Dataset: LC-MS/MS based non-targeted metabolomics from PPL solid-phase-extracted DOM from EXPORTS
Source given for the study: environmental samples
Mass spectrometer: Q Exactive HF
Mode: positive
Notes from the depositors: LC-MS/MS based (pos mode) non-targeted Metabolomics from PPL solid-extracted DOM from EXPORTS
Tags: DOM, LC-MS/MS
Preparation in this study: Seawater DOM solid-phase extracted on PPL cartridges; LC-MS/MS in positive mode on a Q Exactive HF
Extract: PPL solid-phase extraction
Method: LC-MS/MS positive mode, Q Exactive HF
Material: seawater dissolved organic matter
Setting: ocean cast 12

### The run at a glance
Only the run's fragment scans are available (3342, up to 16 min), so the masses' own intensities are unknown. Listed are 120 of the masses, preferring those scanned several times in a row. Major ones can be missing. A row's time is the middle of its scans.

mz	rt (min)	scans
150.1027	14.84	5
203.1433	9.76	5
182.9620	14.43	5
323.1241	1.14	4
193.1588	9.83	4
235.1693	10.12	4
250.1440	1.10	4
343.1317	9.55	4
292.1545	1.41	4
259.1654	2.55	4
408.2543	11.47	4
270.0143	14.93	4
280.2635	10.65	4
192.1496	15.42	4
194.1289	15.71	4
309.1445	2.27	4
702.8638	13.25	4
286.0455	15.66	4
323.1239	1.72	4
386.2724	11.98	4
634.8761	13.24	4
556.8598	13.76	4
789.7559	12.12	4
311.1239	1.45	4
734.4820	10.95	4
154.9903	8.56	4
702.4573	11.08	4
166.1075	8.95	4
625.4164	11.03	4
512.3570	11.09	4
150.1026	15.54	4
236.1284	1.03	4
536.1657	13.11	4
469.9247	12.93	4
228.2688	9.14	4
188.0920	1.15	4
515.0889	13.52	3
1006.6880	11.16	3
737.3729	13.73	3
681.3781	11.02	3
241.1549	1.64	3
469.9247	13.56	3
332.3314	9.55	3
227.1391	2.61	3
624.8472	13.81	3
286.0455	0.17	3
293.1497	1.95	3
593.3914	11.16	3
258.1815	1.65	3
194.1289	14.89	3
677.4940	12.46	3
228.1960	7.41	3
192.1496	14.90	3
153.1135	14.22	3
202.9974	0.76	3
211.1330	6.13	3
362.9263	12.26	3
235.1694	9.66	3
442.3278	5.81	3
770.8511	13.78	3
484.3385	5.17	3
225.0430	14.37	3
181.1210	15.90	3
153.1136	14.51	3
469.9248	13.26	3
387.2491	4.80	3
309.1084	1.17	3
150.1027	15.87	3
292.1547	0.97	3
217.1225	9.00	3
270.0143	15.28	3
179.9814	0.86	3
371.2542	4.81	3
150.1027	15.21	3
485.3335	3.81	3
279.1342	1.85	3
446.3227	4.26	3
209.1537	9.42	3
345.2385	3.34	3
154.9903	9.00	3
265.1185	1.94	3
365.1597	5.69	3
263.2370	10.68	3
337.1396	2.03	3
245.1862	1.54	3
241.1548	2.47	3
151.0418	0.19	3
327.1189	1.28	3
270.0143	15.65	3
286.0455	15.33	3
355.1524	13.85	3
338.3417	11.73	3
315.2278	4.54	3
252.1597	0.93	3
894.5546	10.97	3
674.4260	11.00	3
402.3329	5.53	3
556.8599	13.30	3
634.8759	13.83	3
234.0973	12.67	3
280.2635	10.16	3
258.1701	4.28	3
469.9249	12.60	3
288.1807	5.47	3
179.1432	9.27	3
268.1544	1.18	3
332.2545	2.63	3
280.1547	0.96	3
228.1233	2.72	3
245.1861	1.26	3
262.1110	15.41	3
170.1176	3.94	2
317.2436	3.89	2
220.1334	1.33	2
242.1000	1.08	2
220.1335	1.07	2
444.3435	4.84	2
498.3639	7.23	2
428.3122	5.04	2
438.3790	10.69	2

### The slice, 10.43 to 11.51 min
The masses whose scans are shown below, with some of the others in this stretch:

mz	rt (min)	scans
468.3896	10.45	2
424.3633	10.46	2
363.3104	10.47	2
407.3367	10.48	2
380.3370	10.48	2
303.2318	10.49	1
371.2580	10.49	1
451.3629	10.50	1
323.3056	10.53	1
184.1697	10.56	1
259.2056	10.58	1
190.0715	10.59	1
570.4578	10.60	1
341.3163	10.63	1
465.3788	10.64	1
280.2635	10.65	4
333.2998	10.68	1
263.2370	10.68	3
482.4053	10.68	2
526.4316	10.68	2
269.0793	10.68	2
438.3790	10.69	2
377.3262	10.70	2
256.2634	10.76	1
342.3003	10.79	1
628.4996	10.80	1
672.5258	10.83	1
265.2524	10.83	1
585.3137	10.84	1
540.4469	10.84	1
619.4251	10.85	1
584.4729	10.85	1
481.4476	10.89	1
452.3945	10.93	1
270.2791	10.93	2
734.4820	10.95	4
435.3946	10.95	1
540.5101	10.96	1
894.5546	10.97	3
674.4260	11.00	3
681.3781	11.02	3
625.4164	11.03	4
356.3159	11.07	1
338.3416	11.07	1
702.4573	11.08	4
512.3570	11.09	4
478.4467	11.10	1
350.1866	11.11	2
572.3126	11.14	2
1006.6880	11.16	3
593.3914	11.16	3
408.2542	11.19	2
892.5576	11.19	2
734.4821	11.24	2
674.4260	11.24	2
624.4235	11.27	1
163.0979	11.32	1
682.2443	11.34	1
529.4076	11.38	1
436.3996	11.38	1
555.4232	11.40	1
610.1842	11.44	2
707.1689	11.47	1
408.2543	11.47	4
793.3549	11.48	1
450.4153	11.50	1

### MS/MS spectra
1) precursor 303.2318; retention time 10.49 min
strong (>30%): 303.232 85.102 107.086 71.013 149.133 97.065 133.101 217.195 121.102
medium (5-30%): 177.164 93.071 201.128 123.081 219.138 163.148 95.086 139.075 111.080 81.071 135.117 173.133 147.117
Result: The ion is C20H31O2+. Confidence 0.99.
Annotated peaks:
  71.013: C3H3O2+
  81.071: C6H9+
  85.102: C6H13+
  93.071: C7H9+
  95.086: C7H11+
  97.065: C6H9O+
  107.086: C8H11+
  111.080: C7H11O+
  121.102: C9H13+
  123.081: C8H11O+
  133.101: C10H13+
  135.117: C10H15+
  139.075: C8H11O2+
  147.117: C11H15+
  149.133: C11H17+
  163.148: C12H19+
  173.133: C13H17+
  177.164: C13H21+
  201.128: C14H17O+
  217.195: C16H25+
  219.138: C14H19O2+
  303.232: C20H31O2+ precursor

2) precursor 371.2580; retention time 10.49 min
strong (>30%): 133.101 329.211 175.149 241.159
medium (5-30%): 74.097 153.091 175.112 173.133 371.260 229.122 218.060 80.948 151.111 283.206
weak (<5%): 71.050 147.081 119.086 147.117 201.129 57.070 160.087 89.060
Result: The ion is C24H35O3+. Confidence 0.95.
Annotated peaks:
  71.050: C4H7O+
  133.101: C10H13+
  151.111: C10H15O+
  153.091: C9H13O2+
  173.133: C13H17+
  175.112: C12H15O+
  175.149: C13H19+
  241.159: C17H21O+
  283.206: C20H27O+
  371.260: C24H35O3+ precursor

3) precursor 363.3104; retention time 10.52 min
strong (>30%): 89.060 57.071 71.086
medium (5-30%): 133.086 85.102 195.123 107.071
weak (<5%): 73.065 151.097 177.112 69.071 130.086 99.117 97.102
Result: 3,6,9,12-Tetraoxatetracosan-1-ol, C20H42O5, [M+H]+, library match (level 2). SMILES O(CCOCCCCCCCCCCCC)CCOCCOCCO Chain, branch and double-bond positions are not determined.
Annotated peaks:
  57.071: C4H9+
  69.071: C5H9+
  71.086: C5H11+
  73.065: C4H9O+
  85.102: C6H13+
  97.102: C7H13+
  99.117: C7H15+
  107.071: C4H11O3+
  151.097: C6H15O4+
  195.123: C8H19O5+

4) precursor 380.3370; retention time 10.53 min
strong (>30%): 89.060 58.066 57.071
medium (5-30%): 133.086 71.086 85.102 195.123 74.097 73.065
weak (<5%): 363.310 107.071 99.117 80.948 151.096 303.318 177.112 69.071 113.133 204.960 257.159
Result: Elutes with scan 3, and together they fit one molecule, C20H42O5, as [M+H]+ there and [M+NH4]+ here. That would make the ion C20H46NO5+.
Annotated peaks:
  57.071: C4H9+
  71.086: C5H11+
  73.065: C4H9O+
  85.102: C6H13+
  107.071: C4H11O3+
  195.123: C8H19O5+

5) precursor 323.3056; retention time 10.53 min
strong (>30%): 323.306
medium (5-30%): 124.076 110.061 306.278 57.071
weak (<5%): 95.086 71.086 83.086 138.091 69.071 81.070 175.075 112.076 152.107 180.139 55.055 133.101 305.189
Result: Tentative composition C20H39N2O+. Confidence 0.87.
Annotated peaks:
  55.055: C4H7+
  57.071: C4H9+
  69.071: C5H9+
  71.086: C5H11+
  81.070: C6H9+
  83.086: C6H11+
  95.086: C7H11+
  110.061: C6H8NO+
  112.076: C6H10NO+
  124.076: C7H10NO+
  133.101: C10H13+
  138.091: C8H12NO+
  152.107: C9H14NO+
  180.139: C11H18NO+
  323.306: C20H39N2O+ precursor

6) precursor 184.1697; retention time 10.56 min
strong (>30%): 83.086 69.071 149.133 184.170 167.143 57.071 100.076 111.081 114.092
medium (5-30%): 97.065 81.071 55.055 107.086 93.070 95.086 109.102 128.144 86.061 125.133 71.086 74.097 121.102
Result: The ion is C11H22NO+. Confidence 0.99.
Annotated peaks:
  55.055: C4H7+
  57.071: C4H9+
  69.071: C5H9+
  71.086: C5H11+
  74.097: C4H12N+
  81.071: C6H9+
  83.086: C6H11+
  86.061: C4H8NO+
  93.070: C7H9+
  95.086: C7H11+
  97.065: C6H9O+
  100.076: C5H10NO+
  107.086: C8H11+
  109.102: C8H13+
  111.081: C7H11O+
  114.092: C6H12NO+
  121.102: C9H13+
  125.133: C9H17+
  128.144: C8H18N+
  149.133: C11H17+
  167.143: C11H19O+
  184.170: C11H22NO+ precursor

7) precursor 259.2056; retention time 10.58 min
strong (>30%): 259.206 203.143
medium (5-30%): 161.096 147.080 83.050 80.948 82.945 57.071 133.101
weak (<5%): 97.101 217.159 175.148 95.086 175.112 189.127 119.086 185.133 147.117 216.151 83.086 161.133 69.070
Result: The ion is C18H27O+. Confidence 0.99.
Annotated peaks:
  57.071: C4H9+
  83.050: C5H7O+
  83.086: C6H11+
  95.086: C7H11+
  97.101: C7H13+
  119.086: C9H11+
  133.101: C10H13+
  147.080: C10H11O+
  147.117: C11H15+
  161.096: C11H13O+
  161.133: C12H17+
  175.112: C12H15O+
  175.148: C13H19+
  185.133: C14H17+
  189.127: C13H17O+
  203.143: C14H19O+
  217.159: C15H21O+
  259.206: C18H27O+ precursor

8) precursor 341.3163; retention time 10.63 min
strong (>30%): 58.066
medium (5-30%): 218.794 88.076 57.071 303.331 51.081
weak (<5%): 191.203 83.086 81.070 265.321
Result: Tentative composition C20H41N2O2+. Confidence 0.78.
Chance of each structure for C20H40N2O2 [M+H]+:
  CC(C)CCC(CC(=O)NCCCN(C)C)C1CCOC(C)(C)C1 22%
  CC1(C)CC(OCCOC2CC(C)(C)NC(C)(C)C2)CC(C)(C)N1 14%
  CCCCOC(C)C(=O)N(CCCC)C1CC(C)(C)NC(C)(C)C1 4%
  something else 60%
Annotated peaks:
  57.071: C4H9+
  58.066: C3H8N+
  81.070: C6H9+
  83.086: C6H11+
  88.076: C4H10NO+

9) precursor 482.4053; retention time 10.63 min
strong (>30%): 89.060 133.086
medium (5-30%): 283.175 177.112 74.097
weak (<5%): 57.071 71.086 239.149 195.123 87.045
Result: Ion C25H56NO7+, likely [M+NH4]+ of C25H52O7; structure open. Confidence 0.93. Class: Organooxygen compounds.
Chance of each structure for C25H52O7 [M+NH4]+:
  CCCCCCCCCCCCCOCCOCCOCCOCCOCCOCCO 21%
  CCCCCCCCCCCC(C)OCCOCCOCCOCCOCCOCCO (in silico) 12%
  CC(C)CCCCCCCCCCOCCOCCOCCOCCOCCOCCO 3%
  something else 64%
Annotated peaks:
  283.175: C12H27O7+

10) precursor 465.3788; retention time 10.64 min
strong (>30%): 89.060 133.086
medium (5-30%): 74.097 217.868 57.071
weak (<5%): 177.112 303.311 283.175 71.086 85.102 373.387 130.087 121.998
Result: Appears at about the same time as scan 9, and the two masses fit one molecule, C25H52O7, as [M+NH4]+ there and [M+H]+ here. [M+H]+ of C25H52O7; a weak lead is CCCCCCCCCCCCCOCCOCCOCCOCCOCCOCCO or something close to it. Confidence 0.50. Class: Organooxygen compounds.
Annotated peaks:
  57.071: C4H9+

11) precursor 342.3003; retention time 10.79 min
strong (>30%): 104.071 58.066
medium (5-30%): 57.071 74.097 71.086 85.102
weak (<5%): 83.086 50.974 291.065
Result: Ion C20H40NO3+, likely [M+H]+ of C20H39NO3; structure open. Confidence 0.84. Class: Carboxylic acids and derivatives.
Annotated peaks:
  57.071: C4H9+
  58.066: C3H8N+
  71.086: C5H11+
  74.097: C4H12N+
  83.086: C6H11+
  85.102: C6H13+
  104.071: C4H10NO2+

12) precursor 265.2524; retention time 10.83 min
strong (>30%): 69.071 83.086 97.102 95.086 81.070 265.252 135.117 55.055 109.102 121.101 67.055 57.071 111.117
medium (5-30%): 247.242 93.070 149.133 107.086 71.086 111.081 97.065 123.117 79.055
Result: The ion is C18H33O+. Confidence 1.00. Class: Fatty Acyls.
Annotated peaks:
  55.055: C4H7+
  57.071: C4H9+
  67.055: C5H7+
  69.071: C5H9+
  71.086: C5H11+
  79.055: C6H7+
  81.070: C6H9+
  83.086: C6H11+
  93.070: C7H9+
  95.086: C7H11+
  97.065: C6H9O+
  97.102: C7H13+
  107.086: C8H11+
  109.102: C8H13+
  111.081: C7H11O+
  111.117: C8H15+
  121.101: C9H13+
  123.117: C9H15+
  135.117: C10H15+
  149.133: C11H17+
  247.242: C18H31+
  265.252: C18H33O+ precursor

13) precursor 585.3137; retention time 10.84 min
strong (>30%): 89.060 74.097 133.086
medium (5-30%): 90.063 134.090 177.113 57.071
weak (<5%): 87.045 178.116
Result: Fragments with one fitting formula: 133.086 C6H13O3+, 89.060 C4H9O2+, 74.097 C4H12N+, 57.071 C4H9+. Commonly read as 133.086 (polyethylene glycol unit), 89.060 (polyethylene glycol unit), though other structures fit.

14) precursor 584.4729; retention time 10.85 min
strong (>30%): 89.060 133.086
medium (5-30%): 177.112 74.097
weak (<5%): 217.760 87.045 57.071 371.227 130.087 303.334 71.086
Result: [M+NH4]+ of C30H62O9; a weak lead is CCCCCCCCCCCCCCOCCOCCOCCOCCOCCOCCOCCOCCO or something close to it. Confidence 0.59. Class: Organooxygen compounds.
Annotated peaks:
  87.045: C4H7O2+
  89.060: C4H9O2+
  133.086: C6H13O3+
  177.112: C8H17O4+

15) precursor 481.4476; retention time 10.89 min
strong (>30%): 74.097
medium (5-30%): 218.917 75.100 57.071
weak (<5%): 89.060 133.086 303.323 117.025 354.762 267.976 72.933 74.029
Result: Fragments with one fitting formula: 74.097 C4H12N+, 57.071 C4H9+. Tentative formulas, best first: C28H57N4O2+, score 0.19.

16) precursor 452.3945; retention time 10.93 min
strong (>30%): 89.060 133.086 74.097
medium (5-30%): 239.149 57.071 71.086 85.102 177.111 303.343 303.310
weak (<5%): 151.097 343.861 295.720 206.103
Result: The ion is C24H54NO6+. Confidence 1.00. Class: Organooxygen compounds.
Annotated peaks:
  57.071: C4H9+
  71.086: C5H11+
  85.102: C6H13+
  151.097: C6H15O4+
  239.149: C10H23O6+

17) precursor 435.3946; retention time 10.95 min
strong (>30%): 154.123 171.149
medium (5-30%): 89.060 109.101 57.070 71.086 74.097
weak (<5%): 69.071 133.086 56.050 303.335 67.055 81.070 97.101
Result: The ion is C27H51N2O2+. Confidence 1.00.
Annotated peaks:
  56.050: C3H6N+
  57.070: C4H9+
  69.071: C5H9+
  71.086: C5H11+
  74.097: C4H12N+
  109.101: C8H13+
  154.123: C9H16NO+
  171.149: C9H19N2O+

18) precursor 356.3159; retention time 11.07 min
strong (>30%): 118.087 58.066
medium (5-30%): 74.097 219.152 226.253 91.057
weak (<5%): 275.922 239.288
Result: Ion C21H42NO3+, likely [M+H]+ of C21H41NO3; structure open. Confidence 0.71.
Annotated peaks:
  58.066: C3H8N+
  74.097: C4H12N+
  118.087: C5H12NO2+

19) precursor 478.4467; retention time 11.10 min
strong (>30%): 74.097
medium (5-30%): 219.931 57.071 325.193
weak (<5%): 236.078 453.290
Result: Fragments with one fitting formula: 74.097 C4H12N+, 57.071 C4H9+.

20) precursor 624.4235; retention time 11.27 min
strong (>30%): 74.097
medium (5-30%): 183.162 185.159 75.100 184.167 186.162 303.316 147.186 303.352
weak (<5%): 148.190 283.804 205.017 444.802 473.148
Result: Fragments with one fitting formula: 74.097 C4H12N+. Tentative formulas, best first: C31H63NO9P+, score 0.09.

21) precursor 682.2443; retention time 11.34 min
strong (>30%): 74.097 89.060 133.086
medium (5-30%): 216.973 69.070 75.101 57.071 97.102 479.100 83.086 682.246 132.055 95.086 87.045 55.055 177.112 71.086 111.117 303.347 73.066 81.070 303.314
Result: Fragments with one fitting formula: 133.086 C6H13O3+, 111.117 C8H15+, 97.102 C7H13+, 95.086 C7H11+, 89.060 C4H9O2+, 87.045 C4H7O2+, 83.086 C6H11+, 81.070 C6H9+, 74.097 C4H12N+, 73.066 C4H9O+, 69.070 C5H9+. Commonly read as 133.086 (polyethylene glycol unit), 89.060 (polyethylene glycol unit), though other structures fit.

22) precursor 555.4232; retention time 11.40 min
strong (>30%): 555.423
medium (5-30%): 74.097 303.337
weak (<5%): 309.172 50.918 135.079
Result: Tentative composition C30H60NaO7+. This ion alone may not settle the call.

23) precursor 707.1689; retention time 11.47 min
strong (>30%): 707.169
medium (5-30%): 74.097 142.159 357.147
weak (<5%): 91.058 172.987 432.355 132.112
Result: Fragments with one fitting formula: 142.159 C9H20N+, 74.097 C4H12N+.

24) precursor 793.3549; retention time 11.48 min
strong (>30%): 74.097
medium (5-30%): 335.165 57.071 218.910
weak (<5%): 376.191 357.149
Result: Fragments with one fitting formula: 74.097 C4H12N+, 57.071 C4H9+.

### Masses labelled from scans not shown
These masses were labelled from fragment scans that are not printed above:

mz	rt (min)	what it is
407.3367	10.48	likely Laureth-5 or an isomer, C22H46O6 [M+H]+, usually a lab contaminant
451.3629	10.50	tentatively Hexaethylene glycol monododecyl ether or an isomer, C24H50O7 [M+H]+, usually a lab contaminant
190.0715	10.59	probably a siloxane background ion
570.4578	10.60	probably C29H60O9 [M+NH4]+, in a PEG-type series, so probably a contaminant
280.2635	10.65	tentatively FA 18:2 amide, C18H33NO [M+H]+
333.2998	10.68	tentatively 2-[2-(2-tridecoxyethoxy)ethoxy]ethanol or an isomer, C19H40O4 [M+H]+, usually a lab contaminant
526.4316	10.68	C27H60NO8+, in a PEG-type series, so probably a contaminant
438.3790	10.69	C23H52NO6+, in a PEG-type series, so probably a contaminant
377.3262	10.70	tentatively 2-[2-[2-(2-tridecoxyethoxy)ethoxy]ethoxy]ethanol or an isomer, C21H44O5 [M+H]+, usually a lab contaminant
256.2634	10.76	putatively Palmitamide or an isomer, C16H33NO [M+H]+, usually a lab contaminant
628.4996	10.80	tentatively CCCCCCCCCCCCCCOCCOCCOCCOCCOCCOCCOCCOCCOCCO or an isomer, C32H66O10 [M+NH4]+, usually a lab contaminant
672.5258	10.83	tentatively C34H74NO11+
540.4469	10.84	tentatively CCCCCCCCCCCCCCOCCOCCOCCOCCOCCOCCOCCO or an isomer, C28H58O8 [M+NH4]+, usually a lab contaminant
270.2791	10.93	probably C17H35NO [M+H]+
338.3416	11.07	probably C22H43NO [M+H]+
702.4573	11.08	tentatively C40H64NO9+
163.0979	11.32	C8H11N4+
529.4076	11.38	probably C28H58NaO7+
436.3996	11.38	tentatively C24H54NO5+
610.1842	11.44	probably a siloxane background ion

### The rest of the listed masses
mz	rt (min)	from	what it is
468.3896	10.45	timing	probably [M+NH4]+ of the molecule that gives 451.3629 (tentatively Hexaethylene glycol monododecyl ether or an isomer), usually a lab contaminant
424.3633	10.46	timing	probably [M+NH4]+ of the molecule that gives 407.3367 (likely Laureth-5 or an isomer), usually a lab contaminant
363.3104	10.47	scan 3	putatively 3,6,9,12-Tetraoxatetracosan-1-ol or an isomer, C20H42O5 [M+H]+, usually a lab contaminant
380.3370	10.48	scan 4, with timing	probably [M+NH4]+ of the molecule that gives 363.3104 (putatively 3,6,9,12-Tetraoxatetracosan-1-ol or an isomer), usually a lab contaminant
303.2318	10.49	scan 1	C20H31O2+
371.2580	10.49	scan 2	C24H35O3+
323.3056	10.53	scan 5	tentatively C20H39N2O+
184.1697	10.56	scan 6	C11H22NO+
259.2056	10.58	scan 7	C18H27O+
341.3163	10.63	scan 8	tentatively C20H41N2O2+
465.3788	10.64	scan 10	tentatively CCCCCCCCCCCCCOCCOCCOCCOCCOCCOCCO or an isomer, C25H52O7 [M+H]+, usually a lab contaminant
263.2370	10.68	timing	probably [M+H-NH3]+ of the molecule that gives 280.2635 (tentatively FA 18:2 amide)
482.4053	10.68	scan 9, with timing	probably [M+NH4]+ of the molecule that gives 465.3788 (tentatively CCCCCCCCCCCCCOCCOCCOCCOCCOCCOCCO or an isomer), usually a lab contaminant
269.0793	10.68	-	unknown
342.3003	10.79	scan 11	probably C20H39NO3 [M+H]+
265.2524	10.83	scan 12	C18H33O+
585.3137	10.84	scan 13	unknown
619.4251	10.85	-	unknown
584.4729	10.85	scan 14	tentatively CCCCCCCCCCCCCCOCCOCCOCCOCCOCCOCCOCCOCCO or an isomer, C30H62O9 [M+NH4]+, usually a lab contaminant
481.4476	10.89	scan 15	unknown
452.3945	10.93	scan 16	C24H54NO6+
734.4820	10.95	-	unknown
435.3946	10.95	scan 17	C27H51N2O2+
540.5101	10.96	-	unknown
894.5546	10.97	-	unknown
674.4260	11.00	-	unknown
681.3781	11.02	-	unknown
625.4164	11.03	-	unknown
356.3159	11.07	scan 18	probably C21H41NO3 [M+H]+
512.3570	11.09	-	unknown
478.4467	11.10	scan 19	unknown
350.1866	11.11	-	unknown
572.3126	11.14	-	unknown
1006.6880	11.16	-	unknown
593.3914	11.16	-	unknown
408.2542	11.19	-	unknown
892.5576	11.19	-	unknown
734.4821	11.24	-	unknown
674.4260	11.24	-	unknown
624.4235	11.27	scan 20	unknown
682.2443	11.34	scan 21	unknown
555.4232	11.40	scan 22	tentatively C30H60NaO7+
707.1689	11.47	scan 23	unknown
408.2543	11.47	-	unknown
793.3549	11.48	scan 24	unknown
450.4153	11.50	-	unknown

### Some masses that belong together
- At 10.47 min, 2 masses probably come from one molecule, putatively 3,6,9,12-Tetraoxatetracosan-1-ol or an isomer (C20H42O5), usually a lab contaminant: 363.3104 [M+H]+ and 380.3370 [M+NH4]+.
- At 10.48 min, 2 masses probably come from one molecule, likely Laureth-5 or an isomer (C22H46O6), usually a lab contaminant: 407.3367 [M+H]+ and 424.3633 [M+NH4]+.
- At 10.50 min, 2 masses probably come from one molecule, tentatively Hexaethylene glycol monododecyl ether or an isomer (C24H50O7), usually a lab contaminant: 451.3629 [M+H]+ and 468.3896 [M+NH4]+.
- At 10.64 min, 2 masses probably come from one molecule, tentatively CCCCCCCCCCCCCOCCOCCOCCOCCOCCOCCO or an isomer (C25H52O7), usually a lab contaminant: 465.3788 [M+H]+ and 482.4053 [M+NH4]+.
- At 10.65 min, 2 masses probably come from one molecule, tentatively FA 18:2 amide (C18H33NO): 280.2635 [M+H]+ and 263.2370 [M+H-NH3]+.